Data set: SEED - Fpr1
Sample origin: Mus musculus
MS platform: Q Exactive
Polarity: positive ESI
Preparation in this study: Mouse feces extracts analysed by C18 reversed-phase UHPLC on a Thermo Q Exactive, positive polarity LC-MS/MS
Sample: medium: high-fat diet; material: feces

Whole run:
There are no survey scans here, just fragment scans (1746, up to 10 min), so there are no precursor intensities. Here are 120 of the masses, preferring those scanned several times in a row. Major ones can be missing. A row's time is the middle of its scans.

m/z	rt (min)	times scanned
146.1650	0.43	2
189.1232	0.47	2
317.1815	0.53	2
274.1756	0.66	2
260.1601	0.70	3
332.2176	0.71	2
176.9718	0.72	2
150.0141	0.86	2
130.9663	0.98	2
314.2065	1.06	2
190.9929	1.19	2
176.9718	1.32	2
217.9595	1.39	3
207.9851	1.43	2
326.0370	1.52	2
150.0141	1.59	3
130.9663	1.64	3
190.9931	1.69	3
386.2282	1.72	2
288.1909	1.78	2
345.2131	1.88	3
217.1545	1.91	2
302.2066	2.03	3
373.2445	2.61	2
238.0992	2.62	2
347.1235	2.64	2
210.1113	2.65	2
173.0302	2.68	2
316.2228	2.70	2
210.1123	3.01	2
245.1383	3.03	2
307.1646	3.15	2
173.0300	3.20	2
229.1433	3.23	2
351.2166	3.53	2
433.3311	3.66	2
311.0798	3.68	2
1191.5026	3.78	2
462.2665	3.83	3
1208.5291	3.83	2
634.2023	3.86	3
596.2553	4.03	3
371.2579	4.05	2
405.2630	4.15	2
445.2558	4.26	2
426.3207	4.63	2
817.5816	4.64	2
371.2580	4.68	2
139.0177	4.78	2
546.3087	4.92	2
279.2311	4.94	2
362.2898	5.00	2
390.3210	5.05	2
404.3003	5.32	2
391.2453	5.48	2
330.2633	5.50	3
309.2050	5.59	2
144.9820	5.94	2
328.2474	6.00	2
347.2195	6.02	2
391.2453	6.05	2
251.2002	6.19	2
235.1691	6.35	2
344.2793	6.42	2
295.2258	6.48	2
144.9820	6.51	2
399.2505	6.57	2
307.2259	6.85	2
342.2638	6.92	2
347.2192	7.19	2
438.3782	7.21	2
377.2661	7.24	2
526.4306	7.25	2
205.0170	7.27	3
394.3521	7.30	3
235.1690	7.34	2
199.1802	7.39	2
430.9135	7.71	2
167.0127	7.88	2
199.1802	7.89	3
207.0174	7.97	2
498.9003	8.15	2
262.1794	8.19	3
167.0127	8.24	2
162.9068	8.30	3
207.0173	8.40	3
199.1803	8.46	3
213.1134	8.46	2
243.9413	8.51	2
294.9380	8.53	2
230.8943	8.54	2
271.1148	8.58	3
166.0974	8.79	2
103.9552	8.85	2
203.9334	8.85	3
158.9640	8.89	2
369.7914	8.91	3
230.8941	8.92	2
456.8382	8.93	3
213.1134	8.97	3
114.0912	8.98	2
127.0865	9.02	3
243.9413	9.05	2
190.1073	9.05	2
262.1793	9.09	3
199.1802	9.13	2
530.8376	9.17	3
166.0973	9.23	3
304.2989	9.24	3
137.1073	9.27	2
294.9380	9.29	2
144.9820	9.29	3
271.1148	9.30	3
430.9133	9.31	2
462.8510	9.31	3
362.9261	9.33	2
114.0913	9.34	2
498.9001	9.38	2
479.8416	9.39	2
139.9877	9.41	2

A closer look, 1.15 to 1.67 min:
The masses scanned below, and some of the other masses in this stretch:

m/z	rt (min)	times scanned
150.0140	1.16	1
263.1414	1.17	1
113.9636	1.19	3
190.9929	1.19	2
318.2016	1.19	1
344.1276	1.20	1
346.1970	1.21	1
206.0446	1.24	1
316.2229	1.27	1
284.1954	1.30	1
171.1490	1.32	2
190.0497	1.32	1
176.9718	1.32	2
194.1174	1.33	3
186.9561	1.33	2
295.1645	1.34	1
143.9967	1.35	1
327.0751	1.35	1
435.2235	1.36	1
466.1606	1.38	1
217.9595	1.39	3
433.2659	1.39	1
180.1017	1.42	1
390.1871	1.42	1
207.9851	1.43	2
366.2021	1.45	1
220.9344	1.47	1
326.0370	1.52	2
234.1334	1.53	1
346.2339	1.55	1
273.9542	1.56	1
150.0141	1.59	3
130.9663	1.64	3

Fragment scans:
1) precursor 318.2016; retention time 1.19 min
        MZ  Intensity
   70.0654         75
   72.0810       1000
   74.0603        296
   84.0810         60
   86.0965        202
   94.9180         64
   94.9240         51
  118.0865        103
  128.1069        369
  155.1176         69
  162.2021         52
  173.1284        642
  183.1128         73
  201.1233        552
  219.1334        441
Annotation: Ion C14H28N3O5+, likely [M+H]+ of C14H27N3O5; structure open. Confidence 1.00.
Peak assignments:
- 70.0654 C4H8N+
- 72.0810 C4H10N+
- 74.0603 C3H8NO+
- 84.0810 C5H10N+
- 86.0965 C5H12N+
- 118.0865 C5H12NO2+
- 128.1069 C7H14NO+
- 155.1176 C8H15N2O+
- 173.1284 C8H17N2O2+
- 183.1128 C9H15N2O2+
- 201.1233 C9H17N2O3+
- 219.1334 C9H19N2O4+
Ranked candidates for C14H27N3O5 [M+H]+:
- Val-Thr-Val, CC(C)C(N)C(=O)NC(C(=O)NC(C(=O)O)C(C)C)C(C)O (49%)
- none of these (51%)

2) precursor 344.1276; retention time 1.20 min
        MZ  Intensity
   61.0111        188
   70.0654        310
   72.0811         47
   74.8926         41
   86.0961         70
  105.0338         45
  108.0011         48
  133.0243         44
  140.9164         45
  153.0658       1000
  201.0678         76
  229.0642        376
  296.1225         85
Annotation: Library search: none. Formula candidates: C14H22N3O5S+ 0.15. Low-mass fragments fit 153.0658 C7H9N2O2+, 86.0961 C5H12N+, 70.0654 C4H8N+.

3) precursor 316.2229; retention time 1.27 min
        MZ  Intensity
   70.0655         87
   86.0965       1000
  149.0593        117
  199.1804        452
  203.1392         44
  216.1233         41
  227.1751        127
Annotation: Ion C15H30N3O4+, likely [M+H]+ of C15H29N3O4; structure open. Confidence 0.99.
Peak assignments:
- 70.0655 C4H8N+
- 86.0965 C5H12N+
- 149.0593 C9H9O2+
- 199.1804 C11H23N2O+
- 203.1392 C9H19N2O3+
- 216.1233 C10H18NO4+
- 227.1751 C12H23N2O2+
Ranked candidates for C15H29N3O4 [M+H]+:
- Ile-Ile-Ala, CCC(C)C(N)C(=O)NC(C(=O)NC(C)C(=O)O)C(C)CC (9%)
- Leu-Leu-Ala, CC(C)CC(N)C(=O)NC(CC(C)C)C(=O)NC(C)C(=O)O (6%)
- Ile-Leu-Ala, CCC(C)C(N)C(=O)NC(CC(C)C)C(=O)NC(C)C(=O)O (6%)
- Leu-Ile-Ala, CCC(C)C(NC(=O)C(N)CC(C)C)C(=O)NC(C)C(=O)O (5%)
- none of these (74%)

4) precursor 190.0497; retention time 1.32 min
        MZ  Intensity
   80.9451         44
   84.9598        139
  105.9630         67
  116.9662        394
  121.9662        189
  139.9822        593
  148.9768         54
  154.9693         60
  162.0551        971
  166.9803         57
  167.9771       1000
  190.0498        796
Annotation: The ion is C10H8NO3+. Much of the strong signal is not assigned to this ion.

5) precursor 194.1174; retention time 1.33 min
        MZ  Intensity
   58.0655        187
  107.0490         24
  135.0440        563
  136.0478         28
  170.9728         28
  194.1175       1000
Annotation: Tentatively (4-carboxyphenyl)methyl-trimethylazanium, C[N+](C)(C)Cc1ccc(C(=O)O)cc1 (C11H16NO2, [M]+). Confidence 0.57.
Peak assignments:
- 58.0655 C3H8N+
- 107.0490 C7H7O+
- 135.0440 C8H7O2+
- 194.1175 precursor
Ranked candidates for C11H16NO2 [M]+:
- (4-carboxyphenyl)methyl-trimethylazanium, C[N+](C)(C)Cc1ccc(C(=O)O)cc1 (57%)
- (3-carboxyphenyl)methyl-trimethylazanium, C[N+](C)(C)Cc1cccc(C(=O)O)c1 (6%)
- none of these (37%)

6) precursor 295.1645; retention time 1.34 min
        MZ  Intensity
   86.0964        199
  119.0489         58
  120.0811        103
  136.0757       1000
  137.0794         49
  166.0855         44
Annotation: Putatively H-Tyr-Leu-OH (C15H22N2O4, [M+H]+): CC(C)CC(NC(=O)C(N)Cc1ccc(O)cc1)C(=O)O Ambiguous: H-Tyr-Ile-OH (CCC(C)C(NC(=O)C(N)Cc1ccc(O)cc1)C(=O)O) fits too.
Peak assignments:
- 86.0964 C5H12N+
- 119.0489 C8H7O+
- 120.0811 C8H10N+
- 136.0757 C8H10NO+
- 166.0855 C9H12NO2+

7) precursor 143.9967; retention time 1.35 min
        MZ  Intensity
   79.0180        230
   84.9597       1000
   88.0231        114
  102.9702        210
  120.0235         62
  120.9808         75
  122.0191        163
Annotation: Likely inorganic or metal-containing ion. This scan alone may not settle the call. Confidence 0.78.

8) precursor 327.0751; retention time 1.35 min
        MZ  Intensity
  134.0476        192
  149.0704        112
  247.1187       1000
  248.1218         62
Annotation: Ion formula probably C12H15N4O5S+. Confidence 0.68.
Peak assignments:
- 134.0476 C7H6N2O+•
- 149.0704 C8H9N2O+
- 247.1187 C12H15N4O2+

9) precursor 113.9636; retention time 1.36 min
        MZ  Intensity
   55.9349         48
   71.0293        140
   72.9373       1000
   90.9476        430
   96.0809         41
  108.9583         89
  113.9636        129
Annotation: Probably not a sample metabolite as such: iron adduct ion, FeC2H4NO+. Confidence 0.97.

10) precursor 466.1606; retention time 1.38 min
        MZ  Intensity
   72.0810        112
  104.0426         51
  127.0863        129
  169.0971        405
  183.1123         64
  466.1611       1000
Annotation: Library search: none. No confident formula. Low-mass fragments fit 169.0971 C8H13N2O2+, 127.0863 C6H11N2O+, 72.0810 C4H10N+.

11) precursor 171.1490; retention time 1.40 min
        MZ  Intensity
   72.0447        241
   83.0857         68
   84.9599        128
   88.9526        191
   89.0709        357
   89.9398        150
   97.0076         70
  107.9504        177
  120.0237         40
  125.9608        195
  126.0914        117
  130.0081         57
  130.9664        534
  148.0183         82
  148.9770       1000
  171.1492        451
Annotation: Ion formula probably C9H19N2O+. Much of the strong signal is not assigned to this ion.

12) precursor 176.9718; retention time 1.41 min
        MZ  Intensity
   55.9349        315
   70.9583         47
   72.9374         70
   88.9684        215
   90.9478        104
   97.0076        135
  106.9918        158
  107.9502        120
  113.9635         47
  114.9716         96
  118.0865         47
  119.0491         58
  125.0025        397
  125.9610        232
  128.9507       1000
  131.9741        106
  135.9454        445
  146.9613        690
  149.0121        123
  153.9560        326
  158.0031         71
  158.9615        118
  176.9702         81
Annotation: Likely inorganic or metal-containing ion. Confidence 0.80.

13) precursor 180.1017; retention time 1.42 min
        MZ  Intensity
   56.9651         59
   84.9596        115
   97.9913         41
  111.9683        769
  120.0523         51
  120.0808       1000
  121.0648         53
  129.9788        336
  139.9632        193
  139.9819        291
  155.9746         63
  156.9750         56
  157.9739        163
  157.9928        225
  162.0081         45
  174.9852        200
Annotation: Likely Methyl l-phenylalaninate, COC(=O)C(N)Cc1ccccc1 (C10H13NO2, [M+H]+). Much of the strong signal is not assigned to this ion.

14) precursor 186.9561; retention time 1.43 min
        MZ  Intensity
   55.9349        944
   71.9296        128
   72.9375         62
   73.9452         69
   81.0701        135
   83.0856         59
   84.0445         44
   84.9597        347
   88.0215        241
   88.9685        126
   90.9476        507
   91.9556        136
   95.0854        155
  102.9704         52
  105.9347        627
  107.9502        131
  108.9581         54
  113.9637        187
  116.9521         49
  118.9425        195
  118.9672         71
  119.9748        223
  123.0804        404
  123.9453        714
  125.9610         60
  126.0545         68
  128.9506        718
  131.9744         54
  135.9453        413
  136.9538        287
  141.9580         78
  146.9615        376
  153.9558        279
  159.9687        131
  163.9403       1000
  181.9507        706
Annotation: Likely inorganic or metal-containing ion. Confidence 0.80.

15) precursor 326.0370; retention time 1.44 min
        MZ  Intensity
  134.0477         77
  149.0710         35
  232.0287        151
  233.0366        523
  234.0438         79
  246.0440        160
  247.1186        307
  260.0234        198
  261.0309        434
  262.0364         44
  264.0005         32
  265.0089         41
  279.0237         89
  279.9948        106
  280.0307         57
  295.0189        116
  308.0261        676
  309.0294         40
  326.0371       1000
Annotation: Likely Urothion, CSc1c(C(O)CO)sc2nc3nc(N)[nH]c(=O)c3nc12 (C11H11N5O3S2, [M+H]+). This scan alone may not settle the call. Confidence 0.71.
Peak assignments:
- 134.0477 C7H6N2O+•
- 149.0710 C8H9N2O+
- 232.0287 C9H6N5OS+
- 233.0366 C9H7N5OS+•
- 234.0438 C9H8N5OS+
- 246.0440 C10H8N5OS+
- 260.0234 C10H6N5O2S+
- 261.0309 C10H7N5O2S+•
- 264.0005 C9H6N5OS2+
- 279.0237 C10H9N5OS2+•
- 279.9948 C9H6N5O2S2+
- 295.0189 C10H9N5O2S2+•
- 308.0261 C11H10N5O2S2+
- 326.0371 precursor
Ranked candidates for C11H11N5O3S2 [M+H]+:
- Urothion, CSc1c(C(O)CO)sc2nc3nc(N)[nH]c(=O)c3nc12 (71%)
- none of these (29%)

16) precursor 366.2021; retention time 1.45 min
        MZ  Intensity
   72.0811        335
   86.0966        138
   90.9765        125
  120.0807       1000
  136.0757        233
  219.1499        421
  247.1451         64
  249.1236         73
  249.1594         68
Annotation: Ion C18H28N3O5+, likely [M+H]+ of C18H27N3O5; structure open. Confidence 0.99. Likely class: Polypeptides.
Peak assignments:
- 72.0811 C4H10N+
- 86.0966 C5H12N+
- 120.0807 C8H10N+
- 136.0757 C8H10NO+
- 219.1499 C13H19N2O+
- 247.1451 C14H19N2O2+
- 249.1236 C13H17N2O3+
- 249.1594 C14H21N2O2+

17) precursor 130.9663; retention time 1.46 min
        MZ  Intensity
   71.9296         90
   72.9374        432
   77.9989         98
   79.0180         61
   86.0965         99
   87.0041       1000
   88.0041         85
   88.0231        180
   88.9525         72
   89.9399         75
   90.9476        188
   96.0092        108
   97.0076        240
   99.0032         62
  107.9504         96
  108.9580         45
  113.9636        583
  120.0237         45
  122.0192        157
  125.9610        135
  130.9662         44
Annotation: Probably not a sample metabolite as such: iron adduct ion, FeC2H5NO2+. Confidence 0.97.

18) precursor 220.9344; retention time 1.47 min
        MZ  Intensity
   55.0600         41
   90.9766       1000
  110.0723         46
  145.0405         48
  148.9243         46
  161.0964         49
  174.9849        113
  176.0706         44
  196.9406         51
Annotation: Likely inorganic or metal-containing ion. This scan alone may not settle the call. Confidence 0.78.

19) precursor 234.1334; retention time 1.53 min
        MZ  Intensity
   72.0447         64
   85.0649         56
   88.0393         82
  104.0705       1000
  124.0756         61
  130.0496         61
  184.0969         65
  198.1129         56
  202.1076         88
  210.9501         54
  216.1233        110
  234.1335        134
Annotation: Tentatively Methyl pantothenate, COC(=O)CCNC(=O)C(O)C(C)(C)CO (C10H19NO5, [M+H]+). Confidence 0.64.
Peak assignments:
- 72.0447 C3H6NO+
- 85.0649 C5H9O+
- 88.0393 C3H6NO2+
- 104.0705 C4H10NO2+
- 124.0756 C7H10NO+
- 130.0496 C5H8NO3+
- 184.0969 C9H14NO3+
- 198.1129 C10H16NO3+
- 202.1076 C9H16NO4+
- 216.1233 C10H18NO4+
- 234.1335 precursor
Ranked candidates for C10H19NO5 [M+H]+:
- Methyl pantothenate, COC(=O)CCNC(=O)C(O)C(C)(C)CO (64%)
- none of these (36%)

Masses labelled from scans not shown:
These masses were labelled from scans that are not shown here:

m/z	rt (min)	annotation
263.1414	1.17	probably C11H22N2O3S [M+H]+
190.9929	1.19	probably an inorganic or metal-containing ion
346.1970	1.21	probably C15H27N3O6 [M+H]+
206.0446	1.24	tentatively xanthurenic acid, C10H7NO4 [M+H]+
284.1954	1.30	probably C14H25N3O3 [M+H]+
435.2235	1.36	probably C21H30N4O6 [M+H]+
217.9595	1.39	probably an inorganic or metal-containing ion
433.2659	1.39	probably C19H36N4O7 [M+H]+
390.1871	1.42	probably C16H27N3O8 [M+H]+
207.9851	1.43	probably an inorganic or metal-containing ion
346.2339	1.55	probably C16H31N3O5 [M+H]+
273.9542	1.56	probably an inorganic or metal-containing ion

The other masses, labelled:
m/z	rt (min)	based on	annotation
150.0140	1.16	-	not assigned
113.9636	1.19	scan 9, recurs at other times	probably an iron adduct ion (perhaps background, or a peak's tail)
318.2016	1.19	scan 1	probably C14H27N3O5 [M+H]+
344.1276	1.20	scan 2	not assigned
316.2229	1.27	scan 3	probably C15H29N3O4 [M+H]+
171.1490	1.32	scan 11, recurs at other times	tentatively C9H19N2O+ (the spectrum may be mixed) (perhaps background, or a peak's tail)
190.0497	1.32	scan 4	probably C10H8NO3+ (the spectrum may be mixed)
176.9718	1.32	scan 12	probably an inorganic or metal-containing ion
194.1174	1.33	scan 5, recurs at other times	tentatively (4-carboxyphenyl)methyl-trimethylazanium, C11H16NO2 [M]+, usually a lab contaminant (perhaps background, or a peak's tail)
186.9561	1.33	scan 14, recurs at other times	probably an inorganic or metal-containing ion (perhaps background, or a peak's tail)
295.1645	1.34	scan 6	putatively H-Tyr-Leu-OH or an isomer, C15H22N2O4 [M+H]+
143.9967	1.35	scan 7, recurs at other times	probably an inorganic or metal-containing ion (perhaps background, or a peak's tail)
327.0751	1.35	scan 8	tentatively C12H15N4O5S+
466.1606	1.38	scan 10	not assigned
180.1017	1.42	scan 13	likely Methyl l-phenylalaninate, C10H13NO2 [M+H]+ (the spectrum may be mixed)
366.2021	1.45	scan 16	probably C18H27N3O5 [M+H]+
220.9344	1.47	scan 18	probably an inorganic or metal-containing ion
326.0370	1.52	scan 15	likely Urothion, C11H11N5O3S2 [M+H]+
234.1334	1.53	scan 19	tentatively Methyl pantothenate, C10H19NO5 [M+H]+
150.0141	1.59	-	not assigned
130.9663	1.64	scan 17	probably an iron adduct ion